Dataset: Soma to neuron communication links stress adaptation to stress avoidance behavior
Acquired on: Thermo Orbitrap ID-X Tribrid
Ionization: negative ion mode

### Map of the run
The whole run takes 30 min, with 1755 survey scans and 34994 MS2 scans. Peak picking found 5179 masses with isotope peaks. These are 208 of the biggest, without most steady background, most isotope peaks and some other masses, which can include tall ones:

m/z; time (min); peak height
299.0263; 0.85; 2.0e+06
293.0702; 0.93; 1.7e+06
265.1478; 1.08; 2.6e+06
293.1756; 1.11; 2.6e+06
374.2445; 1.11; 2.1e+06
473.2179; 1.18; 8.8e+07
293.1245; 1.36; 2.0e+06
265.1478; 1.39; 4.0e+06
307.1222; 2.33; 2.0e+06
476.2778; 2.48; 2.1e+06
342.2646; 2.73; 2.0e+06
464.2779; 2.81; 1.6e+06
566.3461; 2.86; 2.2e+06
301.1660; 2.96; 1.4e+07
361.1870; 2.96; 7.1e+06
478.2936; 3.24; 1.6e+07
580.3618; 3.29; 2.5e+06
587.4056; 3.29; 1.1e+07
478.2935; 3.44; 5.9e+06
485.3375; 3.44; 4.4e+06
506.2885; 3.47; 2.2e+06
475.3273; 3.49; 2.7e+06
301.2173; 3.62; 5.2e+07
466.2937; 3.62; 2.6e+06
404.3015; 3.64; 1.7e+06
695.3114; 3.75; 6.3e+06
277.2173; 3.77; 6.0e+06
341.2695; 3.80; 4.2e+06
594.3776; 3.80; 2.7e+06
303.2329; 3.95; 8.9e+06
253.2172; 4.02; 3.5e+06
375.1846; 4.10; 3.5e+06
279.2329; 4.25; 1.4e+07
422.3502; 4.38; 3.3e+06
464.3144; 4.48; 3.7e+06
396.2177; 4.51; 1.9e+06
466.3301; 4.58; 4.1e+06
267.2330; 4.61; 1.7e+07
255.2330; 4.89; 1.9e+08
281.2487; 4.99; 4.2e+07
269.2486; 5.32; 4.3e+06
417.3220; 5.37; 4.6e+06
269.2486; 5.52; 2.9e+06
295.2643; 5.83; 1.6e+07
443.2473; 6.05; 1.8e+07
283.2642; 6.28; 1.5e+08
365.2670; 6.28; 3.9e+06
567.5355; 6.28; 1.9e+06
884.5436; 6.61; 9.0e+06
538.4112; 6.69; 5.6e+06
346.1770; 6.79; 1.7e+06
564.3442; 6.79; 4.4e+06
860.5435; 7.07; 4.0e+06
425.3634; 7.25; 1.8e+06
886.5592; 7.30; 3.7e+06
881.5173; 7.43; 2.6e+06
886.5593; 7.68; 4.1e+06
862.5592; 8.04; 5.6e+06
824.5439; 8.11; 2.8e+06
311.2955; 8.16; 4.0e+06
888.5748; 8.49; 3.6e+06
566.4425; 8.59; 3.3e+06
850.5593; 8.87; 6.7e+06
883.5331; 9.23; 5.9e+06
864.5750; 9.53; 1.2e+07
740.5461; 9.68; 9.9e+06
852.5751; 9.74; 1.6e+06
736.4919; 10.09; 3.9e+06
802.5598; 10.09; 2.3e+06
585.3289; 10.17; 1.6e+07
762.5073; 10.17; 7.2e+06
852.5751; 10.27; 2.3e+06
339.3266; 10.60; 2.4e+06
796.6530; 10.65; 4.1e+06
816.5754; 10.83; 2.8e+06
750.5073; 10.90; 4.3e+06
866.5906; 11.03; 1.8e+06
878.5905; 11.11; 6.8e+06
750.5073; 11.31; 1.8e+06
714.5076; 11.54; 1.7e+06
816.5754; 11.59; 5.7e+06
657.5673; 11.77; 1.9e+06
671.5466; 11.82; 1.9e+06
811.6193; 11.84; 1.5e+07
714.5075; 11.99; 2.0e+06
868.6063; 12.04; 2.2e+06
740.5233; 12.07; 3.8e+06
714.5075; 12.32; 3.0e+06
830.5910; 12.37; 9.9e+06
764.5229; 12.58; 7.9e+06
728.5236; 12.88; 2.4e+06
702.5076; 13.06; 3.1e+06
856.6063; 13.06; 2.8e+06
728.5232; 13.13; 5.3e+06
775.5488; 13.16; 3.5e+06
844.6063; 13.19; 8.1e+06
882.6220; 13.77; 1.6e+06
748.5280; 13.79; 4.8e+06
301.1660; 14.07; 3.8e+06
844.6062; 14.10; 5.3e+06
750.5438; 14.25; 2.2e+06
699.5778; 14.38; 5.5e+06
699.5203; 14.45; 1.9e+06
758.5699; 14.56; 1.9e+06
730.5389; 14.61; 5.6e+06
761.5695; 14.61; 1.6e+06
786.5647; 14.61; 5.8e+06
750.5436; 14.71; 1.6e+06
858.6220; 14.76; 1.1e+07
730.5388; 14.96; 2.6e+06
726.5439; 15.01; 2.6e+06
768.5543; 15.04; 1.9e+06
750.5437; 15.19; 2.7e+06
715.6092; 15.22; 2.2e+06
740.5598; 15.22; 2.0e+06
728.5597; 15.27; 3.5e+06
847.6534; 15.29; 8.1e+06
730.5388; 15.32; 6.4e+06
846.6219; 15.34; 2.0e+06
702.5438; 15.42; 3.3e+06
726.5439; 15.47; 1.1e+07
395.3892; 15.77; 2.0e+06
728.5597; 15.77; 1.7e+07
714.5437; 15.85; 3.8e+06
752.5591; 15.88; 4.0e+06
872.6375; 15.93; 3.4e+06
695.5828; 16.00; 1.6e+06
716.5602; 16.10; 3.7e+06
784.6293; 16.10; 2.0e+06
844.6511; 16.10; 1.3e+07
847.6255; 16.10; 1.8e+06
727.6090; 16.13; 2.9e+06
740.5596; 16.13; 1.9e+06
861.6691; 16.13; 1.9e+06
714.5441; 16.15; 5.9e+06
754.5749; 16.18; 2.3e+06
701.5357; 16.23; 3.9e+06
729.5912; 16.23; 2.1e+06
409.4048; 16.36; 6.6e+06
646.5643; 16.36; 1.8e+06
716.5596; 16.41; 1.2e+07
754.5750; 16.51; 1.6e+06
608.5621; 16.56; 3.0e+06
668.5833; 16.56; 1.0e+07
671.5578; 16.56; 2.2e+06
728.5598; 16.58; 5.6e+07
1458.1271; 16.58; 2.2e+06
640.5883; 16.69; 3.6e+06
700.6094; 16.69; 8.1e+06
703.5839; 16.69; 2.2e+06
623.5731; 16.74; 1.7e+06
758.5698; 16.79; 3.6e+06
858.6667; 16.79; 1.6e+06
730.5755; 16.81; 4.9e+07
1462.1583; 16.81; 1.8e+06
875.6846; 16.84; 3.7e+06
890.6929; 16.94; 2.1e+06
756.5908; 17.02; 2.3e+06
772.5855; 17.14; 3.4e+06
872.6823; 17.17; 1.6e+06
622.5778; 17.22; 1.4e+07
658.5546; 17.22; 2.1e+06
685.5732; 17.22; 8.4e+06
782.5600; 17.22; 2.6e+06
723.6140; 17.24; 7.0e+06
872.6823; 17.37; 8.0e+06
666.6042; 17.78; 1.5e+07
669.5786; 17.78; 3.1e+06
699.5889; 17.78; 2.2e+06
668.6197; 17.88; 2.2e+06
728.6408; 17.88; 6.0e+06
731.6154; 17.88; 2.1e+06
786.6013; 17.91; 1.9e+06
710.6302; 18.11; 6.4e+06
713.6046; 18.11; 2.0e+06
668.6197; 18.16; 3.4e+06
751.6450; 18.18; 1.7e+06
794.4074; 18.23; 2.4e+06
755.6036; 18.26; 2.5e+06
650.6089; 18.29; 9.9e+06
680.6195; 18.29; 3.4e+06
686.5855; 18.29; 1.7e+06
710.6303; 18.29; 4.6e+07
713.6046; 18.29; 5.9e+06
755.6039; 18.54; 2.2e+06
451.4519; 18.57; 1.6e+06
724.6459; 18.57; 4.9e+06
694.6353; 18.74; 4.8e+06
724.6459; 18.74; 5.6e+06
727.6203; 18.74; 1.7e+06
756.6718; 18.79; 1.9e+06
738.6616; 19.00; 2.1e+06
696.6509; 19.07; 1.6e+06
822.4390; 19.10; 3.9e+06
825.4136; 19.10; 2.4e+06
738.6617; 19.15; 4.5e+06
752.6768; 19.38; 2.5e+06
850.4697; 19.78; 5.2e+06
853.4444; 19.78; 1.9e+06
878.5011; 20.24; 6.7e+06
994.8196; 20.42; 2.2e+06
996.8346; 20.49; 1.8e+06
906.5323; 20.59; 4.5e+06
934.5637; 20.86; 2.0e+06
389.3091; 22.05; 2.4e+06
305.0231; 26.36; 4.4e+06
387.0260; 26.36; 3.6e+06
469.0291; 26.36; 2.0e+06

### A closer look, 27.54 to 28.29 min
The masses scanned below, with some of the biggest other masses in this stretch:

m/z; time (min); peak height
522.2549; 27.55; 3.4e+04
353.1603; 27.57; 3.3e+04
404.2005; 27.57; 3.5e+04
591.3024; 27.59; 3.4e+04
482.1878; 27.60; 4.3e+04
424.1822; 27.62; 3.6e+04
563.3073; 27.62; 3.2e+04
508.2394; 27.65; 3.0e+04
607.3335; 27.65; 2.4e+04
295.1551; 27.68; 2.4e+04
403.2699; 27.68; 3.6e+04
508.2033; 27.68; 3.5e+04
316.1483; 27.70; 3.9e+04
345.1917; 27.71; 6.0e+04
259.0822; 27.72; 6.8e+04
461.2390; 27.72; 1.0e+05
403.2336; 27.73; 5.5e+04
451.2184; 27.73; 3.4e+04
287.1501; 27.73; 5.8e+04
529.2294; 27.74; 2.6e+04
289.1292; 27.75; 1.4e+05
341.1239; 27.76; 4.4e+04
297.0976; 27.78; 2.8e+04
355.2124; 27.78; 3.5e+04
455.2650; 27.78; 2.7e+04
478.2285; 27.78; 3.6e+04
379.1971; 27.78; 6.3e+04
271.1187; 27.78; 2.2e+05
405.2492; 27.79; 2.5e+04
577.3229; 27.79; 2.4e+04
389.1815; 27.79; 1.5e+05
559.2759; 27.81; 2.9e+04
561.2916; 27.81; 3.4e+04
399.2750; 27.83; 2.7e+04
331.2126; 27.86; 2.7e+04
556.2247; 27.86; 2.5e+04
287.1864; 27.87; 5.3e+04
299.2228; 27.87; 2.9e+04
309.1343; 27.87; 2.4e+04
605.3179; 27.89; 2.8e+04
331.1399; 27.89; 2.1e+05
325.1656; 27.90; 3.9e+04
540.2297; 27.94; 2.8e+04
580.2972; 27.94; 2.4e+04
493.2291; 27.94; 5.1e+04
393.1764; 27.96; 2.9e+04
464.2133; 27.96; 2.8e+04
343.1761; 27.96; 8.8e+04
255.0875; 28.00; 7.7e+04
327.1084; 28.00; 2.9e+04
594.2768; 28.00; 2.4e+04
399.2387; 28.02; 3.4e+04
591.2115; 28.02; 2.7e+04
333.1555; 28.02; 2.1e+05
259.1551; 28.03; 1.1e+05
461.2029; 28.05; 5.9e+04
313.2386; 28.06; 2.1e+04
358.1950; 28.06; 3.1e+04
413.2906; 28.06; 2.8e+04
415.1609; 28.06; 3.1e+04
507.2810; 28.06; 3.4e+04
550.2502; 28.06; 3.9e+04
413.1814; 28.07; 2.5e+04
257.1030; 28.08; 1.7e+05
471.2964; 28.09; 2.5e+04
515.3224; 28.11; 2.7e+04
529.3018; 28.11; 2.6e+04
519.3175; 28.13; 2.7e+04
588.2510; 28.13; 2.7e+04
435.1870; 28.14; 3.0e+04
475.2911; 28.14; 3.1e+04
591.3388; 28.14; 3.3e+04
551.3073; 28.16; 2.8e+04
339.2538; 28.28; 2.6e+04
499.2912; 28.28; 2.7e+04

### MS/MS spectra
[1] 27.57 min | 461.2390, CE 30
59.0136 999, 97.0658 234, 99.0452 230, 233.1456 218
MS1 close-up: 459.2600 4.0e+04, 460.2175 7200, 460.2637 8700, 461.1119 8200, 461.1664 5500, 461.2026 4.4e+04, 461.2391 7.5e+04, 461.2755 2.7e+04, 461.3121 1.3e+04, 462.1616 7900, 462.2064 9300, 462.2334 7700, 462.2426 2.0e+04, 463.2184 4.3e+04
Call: Ion formula C22H37O10-; adduct and structure open. (p = 0.96).
Peaks: 59.0136: C2H3O2-; 97.0658: C6H9O-; 99.0452: C5H7O2-

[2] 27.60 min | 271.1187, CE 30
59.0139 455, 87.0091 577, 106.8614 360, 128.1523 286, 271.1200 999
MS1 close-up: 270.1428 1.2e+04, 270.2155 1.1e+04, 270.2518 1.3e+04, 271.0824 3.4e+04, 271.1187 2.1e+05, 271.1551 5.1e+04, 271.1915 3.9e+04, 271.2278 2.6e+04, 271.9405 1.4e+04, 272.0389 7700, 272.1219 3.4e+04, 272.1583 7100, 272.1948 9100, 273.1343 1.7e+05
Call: Tentative composition C13H19O6-. (p = 0.64).
Peaks: 59.0139: C2H3O2-; 87.0091: C3H3O3-; 271.1200: C13H19O6- (precursor)

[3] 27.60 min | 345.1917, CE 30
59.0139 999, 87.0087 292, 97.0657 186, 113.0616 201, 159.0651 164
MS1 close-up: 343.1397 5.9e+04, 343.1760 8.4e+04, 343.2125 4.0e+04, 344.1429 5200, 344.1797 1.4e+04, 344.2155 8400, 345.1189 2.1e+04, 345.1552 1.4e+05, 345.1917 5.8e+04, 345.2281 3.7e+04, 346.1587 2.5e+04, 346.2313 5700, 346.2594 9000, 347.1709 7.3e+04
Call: Ion formula C17H29O7-; adduct and structure open. (p = 0.97).
Peaks: 59.0139: C2H3O2-; 87.0087: C3H3O3-; 97.0657: C6H9O-; 113.0616: C6H9O2-

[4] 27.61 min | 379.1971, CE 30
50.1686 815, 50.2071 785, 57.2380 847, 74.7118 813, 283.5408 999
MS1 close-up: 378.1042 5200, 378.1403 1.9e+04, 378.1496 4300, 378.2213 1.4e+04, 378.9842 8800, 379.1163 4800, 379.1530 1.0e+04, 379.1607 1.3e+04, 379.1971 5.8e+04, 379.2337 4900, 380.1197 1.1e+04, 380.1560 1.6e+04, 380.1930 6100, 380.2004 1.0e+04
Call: Tentative composition C17H31O9-. This scan alone may not settle the call. Some main peaks are unassigned, so the spectrum may be mixed.

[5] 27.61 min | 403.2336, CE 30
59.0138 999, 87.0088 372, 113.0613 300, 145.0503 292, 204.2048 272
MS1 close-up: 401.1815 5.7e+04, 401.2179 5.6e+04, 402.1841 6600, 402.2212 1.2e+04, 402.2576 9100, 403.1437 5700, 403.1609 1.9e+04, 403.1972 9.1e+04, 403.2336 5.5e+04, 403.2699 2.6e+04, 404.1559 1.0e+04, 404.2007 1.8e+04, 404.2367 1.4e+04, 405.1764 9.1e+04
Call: Ion formula C20H35O8-; adduct and structure open. (p = 0.93).
Peaks: 59.0138: C2H3O2-; 87.0088: C3H3O3-; 113.0613: C6H9O2-; 145.0503: C6H9O4-

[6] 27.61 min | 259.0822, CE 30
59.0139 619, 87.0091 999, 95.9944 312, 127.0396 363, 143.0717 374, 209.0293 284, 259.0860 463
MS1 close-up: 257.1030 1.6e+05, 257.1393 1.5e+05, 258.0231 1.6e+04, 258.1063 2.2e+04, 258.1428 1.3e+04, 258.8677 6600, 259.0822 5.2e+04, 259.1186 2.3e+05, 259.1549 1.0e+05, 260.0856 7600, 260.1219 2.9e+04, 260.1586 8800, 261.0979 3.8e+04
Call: Ion formula C11H15O7-; adduct and structure open. (p = 0.99).
Peaks: 59.0139: C2H3O2-; 87.0091: C3H3O3-; 127.0396: C6H7O3-; 143.0717: C7H11O3-

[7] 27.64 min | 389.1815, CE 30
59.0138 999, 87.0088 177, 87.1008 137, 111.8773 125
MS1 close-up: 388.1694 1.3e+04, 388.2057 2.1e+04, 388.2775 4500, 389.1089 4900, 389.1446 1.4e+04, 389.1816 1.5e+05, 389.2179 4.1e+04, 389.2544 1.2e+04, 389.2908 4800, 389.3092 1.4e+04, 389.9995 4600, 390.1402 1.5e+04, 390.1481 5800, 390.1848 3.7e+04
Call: Ion formula C18H29O9-; adduct and structure open. (p = 0.94).
Peaks: 59.0138: C2H3O2-; 87.0088: C3H3O3-

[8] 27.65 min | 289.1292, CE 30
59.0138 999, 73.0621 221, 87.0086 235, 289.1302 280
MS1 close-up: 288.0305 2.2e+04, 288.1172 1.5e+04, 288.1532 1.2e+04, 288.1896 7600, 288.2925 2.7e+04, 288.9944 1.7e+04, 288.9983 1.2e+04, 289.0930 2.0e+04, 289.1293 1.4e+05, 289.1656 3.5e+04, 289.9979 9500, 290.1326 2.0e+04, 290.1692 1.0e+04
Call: Ion formula C13H21O7-; adduct and structure open. (p = 0.92).
Peaks: 59.0138: C2H3O2-; 87.0086: C3H3O3-; 289.1302: C13H21O7- (precursor)

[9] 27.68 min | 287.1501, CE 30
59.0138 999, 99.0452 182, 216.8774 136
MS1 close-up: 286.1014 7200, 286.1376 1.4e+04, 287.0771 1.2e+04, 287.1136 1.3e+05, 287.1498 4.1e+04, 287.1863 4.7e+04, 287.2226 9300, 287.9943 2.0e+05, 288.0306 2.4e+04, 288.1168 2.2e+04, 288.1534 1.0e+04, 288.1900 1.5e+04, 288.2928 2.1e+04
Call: Ion formula C14H23O6-; adduct and structure open. (p = 0.90).
Peaks: 59.0138: C2H3O2-; 99.0452: C5H7O2-

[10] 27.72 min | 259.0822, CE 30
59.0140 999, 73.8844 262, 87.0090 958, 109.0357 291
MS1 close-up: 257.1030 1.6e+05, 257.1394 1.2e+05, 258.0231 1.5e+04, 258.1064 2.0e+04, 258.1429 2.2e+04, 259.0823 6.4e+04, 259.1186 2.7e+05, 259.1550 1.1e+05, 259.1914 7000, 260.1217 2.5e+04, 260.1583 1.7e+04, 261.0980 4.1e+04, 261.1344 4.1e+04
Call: Ion formula C11H15O7-; adduct and structure open. (p = 0.98).
Peaks: 59.0140: C2H3O2-; 87.0090: C3H3O3-

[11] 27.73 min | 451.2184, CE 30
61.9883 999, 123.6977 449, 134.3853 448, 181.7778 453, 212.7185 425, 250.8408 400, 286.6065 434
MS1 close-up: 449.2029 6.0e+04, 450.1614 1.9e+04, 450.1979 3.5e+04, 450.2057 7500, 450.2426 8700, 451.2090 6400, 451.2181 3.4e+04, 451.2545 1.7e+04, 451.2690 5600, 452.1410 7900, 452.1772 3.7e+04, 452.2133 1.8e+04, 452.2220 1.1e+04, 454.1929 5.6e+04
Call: Tentative composition C20H35O11-. Another ion of the same compound would help confirm this. Some main peaks are unassigned, so the spectrum may be mixed.

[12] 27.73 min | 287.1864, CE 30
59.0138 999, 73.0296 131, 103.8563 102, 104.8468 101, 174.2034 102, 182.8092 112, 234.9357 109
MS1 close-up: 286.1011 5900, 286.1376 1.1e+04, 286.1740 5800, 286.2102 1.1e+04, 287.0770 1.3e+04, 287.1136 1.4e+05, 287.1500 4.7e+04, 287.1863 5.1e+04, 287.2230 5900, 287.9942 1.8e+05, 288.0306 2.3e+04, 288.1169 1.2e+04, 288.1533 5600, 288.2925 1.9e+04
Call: Ion formula C15H27O5-; adduct and structure open. (p = 0.96).
Peaks: 59.0138: C2H3O2-; 73.0296: C3H5O2-

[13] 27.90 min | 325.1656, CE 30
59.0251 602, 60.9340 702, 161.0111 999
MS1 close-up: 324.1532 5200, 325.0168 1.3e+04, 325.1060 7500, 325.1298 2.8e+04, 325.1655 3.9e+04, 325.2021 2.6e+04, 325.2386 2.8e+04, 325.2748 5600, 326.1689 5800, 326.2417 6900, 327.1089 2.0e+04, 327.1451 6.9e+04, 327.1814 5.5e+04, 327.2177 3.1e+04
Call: Tentative composition C17H25O6-. Another ion of the same compound would help confirm this. Some main peaks are unassigned, so the spectrum may be mixed. The spectrum may be mixed.

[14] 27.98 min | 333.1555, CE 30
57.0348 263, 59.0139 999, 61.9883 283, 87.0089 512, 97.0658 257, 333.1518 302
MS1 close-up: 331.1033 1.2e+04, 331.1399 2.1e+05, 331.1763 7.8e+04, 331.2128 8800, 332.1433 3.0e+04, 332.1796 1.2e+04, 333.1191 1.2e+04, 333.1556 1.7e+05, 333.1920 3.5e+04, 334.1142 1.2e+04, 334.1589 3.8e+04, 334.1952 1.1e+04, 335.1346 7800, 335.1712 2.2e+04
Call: Tentative composition C15H25O8-. (p = 0.88).
Peaks: 57.0348: C3H5O-; 59.0139: C2H3O2-; 87.0089: C3H3O3-; 97.0658: C6H9O-; 333.1518: C15H25O8- (precursor)

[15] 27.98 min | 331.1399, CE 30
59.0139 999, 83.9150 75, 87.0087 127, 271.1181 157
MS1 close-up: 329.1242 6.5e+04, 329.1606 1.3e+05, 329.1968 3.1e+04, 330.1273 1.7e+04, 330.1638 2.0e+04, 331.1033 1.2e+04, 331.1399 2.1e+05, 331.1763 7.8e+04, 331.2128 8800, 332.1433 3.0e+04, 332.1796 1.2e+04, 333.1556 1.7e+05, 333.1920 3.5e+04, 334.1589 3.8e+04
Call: Ion formula C15H23O8-; adduct and structure open. (p = 0.99).
Peaks: 59.0139: C2H3O2-; 87.0087: C3H3O3-; 271.1181: C13H19O6- (C2H4O2 lost)

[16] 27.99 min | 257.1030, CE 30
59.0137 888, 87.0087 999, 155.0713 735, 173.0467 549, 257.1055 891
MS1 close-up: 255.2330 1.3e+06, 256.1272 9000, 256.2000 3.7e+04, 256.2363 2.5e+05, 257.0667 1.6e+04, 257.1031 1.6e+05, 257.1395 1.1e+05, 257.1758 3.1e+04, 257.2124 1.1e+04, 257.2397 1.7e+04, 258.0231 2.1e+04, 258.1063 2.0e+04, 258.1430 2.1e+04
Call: Ion formula C12H17O6-; adduct and structure open. (p = 0.98).
Peaks: 59.0137: C2H3O2-; 87.0087: C3H3O3-; 155.0713: C8H11O3-; 257.1055: C12H17O6- (precursor)

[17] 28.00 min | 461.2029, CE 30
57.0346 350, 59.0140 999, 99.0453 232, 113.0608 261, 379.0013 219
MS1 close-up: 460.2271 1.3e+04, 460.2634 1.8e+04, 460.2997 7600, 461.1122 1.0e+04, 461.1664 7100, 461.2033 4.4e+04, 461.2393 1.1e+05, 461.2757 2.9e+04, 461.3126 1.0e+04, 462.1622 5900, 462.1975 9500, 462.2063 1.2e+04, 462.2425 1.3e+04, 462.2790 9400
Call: Ion formula C21H33O11-; adduct and structure open. (p = 0.92).
Peaks: 57.0346: C3H5O-; 59.0140: C2H3O2-; 99.0453: C5H7O2-; 113.0608: C6H9O2-

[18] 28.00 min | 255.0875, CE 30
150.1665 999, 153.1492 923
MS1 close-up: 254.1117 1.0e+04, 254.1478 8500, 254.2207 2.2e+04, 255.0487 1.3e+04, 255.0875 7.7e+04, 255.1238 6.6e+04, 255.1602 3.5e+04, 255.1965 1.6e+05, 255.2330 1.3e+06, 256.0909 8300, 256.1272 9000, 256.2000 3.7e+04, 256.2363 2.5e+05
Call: Tentative composition C12H15O6-. This scan alone may not settle the call. The spectrum may be mixed.

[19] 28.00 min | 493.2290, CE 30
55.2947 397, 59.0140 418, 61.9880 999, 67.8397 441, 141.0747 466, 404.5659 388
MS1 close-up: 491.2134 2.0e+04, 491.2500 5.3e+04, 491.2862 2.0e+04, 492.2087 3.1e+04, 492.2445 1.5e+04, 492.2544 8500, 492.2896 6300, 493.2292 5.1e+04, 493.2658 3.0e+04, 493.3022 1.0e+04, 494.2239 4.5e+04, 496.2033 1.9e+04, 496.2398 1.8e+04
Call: Tentative composition C22H37O12-. Another ion of the same compound would help confirm this. Some main peaks are unassigned, so the spectrum may be mixed.

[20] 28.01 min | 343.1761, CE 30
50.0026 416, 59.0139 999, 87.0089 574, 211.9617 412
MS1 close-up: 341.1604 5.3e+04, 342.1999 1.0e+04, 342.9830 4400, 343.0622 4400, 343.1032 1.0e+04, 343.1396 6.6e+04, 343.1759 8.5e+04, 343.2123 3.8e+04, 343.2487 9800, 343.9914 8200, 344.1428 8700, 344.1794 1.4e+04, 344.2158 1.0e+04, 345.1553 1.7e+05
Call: Ion formula C17H27O7-; adduct and structure open. (p = 0.91).
Peaks: 59.0139: C2H3O2-; 87.0089: C3H3O3-

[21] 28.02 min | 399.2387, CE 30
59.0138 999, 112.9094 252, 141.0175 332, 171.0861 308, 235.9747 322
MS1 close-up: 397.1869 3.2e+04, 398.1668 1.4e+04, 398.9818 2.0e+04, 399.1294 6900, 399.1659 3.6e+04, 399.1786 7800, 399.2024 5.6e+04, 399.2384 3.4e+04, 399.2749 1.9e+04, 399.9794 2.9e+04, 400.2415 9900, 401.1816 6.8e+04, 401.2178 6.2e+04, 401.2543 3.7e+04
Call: Tentative composition C21H35O7-. This scan alone may not settle the call. Some main peaks are unassigned, so the spectrum may be mixed. The spectrum may be mixed.

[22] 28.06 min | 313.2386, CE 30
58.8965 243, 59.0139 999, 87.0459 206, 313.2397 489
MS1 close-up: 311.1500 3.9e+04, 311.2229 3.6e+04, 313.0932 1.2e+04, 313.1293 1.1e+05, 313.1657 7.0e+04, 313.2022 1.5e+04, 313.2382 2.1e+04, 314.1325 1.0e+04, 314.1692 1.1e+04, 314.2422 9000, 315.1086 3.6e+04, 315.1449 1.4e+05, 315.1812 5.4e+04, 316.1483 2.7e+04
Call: Tentative composition C18H33O4-. (p = 0.80) The spectrum may be mixed.
Peaks: 59.0139: C2H3O2-; 87.0459: C4H7O2-; 313.2397: C18H33O4- (precursor)

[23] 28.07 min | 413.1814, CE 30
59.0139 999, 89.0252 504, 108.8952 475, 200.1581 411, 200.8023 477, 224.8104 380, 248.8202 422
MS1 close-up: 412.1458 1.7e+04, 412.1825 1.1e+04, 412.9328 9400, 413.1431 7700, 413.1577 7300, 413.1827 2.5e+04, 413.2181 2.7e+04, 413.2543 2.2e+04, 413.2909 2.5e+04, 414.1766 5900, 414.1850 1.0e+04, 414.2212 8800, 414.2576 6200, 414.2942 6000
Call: Tentative composition C20H29O9-. This scan alone may not settle the call. (p = 0.88) The spectrum may be mixed.
Peaks: 59.0139: C2H3O2-; 89.0252: C3H5O3-; 200.1581: C15H20-•

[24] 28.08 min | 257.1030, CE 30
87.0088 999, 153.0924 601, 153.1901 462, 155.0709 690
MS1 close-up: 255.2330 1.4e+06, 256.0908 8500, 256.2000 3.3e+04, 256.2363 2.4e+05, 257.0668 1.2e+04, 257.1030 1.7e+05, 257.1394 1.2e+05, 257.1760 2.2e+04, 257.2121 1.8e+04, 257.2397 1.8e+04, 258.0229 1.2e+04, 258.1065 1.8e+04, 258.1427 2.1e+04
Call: Ion formula C12H17O6-; adduct and structure open. (p = 0.98).
Peaks: 87.0088: C3H3O3-; 153.0924: C9H13O2-; 155.0709: C8H11O3-

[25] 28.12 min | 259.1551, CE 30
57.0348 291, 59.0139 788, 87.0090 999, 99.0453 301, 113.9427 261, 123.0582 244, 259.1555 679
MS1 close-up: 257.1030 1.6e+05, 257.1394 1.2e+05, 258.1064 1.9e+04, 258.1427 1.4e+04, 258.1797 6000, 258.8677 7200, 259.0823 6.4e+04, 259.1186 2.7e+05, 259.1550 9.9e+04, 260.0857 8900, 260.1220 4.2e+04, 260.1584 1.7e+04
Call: Ion formula C13H23O5-; adduct and structure open. (p = 1.00).
Peaks: 57.0348: C3H5O-; 59.0139: C2H3O2-; 87.0090: C3H3O3-; 99.0453: C5H7O2-; 259.1555: C13H23O5- (precursor)

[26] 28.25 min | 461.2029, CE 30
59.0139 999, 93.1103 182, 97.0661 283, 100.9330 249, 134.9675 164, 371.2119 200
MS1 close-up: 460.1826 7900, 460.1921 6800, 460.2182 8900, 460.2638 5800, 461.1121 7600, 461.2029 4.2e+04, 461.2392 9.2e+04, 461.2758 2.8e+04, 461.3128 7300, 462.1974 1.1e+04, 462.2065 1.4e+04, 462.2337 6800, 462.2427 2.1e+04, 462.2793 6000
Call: Tentative composition C21H33O11-. This scan alone may not settle the call. (p = 0.88) The spectrum may be mixed.
Peaks: 59.0139: C2H3O2-; 97.0661: C6H9O-

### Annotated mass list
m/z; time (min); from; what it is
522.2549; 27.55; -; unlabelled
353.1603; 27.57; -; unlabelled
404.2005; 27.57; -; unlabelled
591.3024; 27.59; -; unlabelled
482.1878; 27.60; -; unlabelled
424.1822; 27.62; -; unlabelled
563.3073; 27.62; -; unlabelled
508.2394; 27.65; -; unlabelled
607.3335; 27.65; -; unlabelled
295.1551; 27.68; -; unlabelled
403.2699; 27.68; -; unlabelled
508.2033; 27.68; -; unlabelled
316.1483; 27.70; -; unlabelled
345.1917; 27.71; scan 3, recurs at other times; C17H29O7- (perhaps background, or a peak's tail)
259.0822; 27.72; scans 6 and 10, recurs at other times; C11H15O7- (perhaps background, or a peak's tail)
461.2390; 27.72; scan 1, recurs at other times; C22H37O10- (perhaps background, or a peak's tail)
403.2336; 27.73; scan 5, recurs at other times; C20H35O8- (perhaps background, or a peak's tail)
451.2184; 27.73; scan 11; tentatively C20H35O11- (the spectrum may be mixed)
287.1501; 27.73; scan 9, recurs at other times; C14H23O6- (perhaps background, or a peak's tail)
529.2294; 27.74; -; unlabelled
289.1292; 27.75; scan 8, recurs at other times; C13H21O7- (perhaps background, or a peak's tail)
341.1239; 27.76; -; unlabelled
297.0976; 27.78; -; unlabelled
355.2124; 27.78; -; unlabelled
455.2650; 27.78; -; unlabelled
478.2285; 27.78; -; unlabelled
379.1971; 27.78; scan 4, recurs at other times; tentatively C17H31O9- (the spectrum may be mixed) (perhaps background, or a peak's tail)
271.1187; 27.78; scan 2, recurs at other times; tentatively C13H19O6- (perhaps background, or a peak's tail)
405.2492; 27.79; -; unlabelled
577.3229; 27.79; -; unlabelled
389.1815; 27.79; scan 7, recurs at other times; C18H29O9- (perhaps background, or a peak's tail)
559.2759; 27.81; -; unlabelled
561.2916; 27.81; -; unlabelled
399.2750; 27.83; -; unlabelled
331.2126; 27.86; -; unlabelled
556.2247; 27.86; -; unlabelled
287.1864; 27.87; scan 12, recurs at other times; C15H27O5- (perhaps background, or a peak's tail)
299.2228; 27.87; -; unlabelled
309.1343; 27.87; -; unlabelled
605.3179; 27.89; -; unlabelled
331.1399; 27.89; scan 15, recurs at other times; C15H23O8- (perhaps background, or a peak's tail)
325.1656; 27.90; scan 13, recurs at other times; tentatively C17H25O6- (the spectrum may be mixed) (perhaps background, or a peak's tail)
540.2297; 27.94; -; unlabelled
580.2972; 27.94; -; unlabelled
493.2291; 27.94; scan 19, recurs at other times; tentatively C22H37O12- (the spectrum may be mixed) (perhaps background, or a peak's tail)
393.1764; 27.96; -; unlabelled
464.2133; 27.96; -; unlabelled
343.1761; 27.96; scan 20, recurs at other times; C17H27O7- (perhaps background, or a peak's tail)
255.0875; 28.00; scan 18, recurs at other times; tentatively C12H15O6- (the spectrum may be mixed) (perhaps background, or a peak's tail)
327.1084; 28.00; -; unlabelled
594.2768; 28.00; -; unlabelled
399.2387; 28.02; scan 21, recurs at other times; tentatively C21H35O7- (the spectrum may be mixed) (perhaps background, or a peak's tail)
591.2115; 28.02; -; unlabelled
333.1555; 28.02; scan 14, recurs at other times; tentatively C15H25O8- (perhaps background, or a peak's tail)
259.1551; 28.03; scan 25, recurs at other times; C13H23O5- (perhaps background, or a peak's tail)
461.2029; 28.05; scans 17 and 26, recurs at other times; C21H33O11- (perhaps background, or a peak's tail)
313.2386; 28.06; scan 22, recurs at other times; tentatively C18H33O4- (the spectrum may be mixed) (perhaps background, or a peak's tail)
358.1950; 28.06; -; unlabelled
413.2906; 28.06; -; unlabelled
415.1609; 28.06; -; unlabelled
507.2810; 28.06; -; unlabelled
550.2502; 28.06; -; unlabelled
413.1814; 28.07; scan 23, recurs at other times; tentatively C20H29O9- (the spectrum may be mixed) (perhaps background, or a peak's tail)
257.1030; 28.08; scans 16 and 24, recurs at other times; C12H17O6- (perhaps background, or a peak's tail)
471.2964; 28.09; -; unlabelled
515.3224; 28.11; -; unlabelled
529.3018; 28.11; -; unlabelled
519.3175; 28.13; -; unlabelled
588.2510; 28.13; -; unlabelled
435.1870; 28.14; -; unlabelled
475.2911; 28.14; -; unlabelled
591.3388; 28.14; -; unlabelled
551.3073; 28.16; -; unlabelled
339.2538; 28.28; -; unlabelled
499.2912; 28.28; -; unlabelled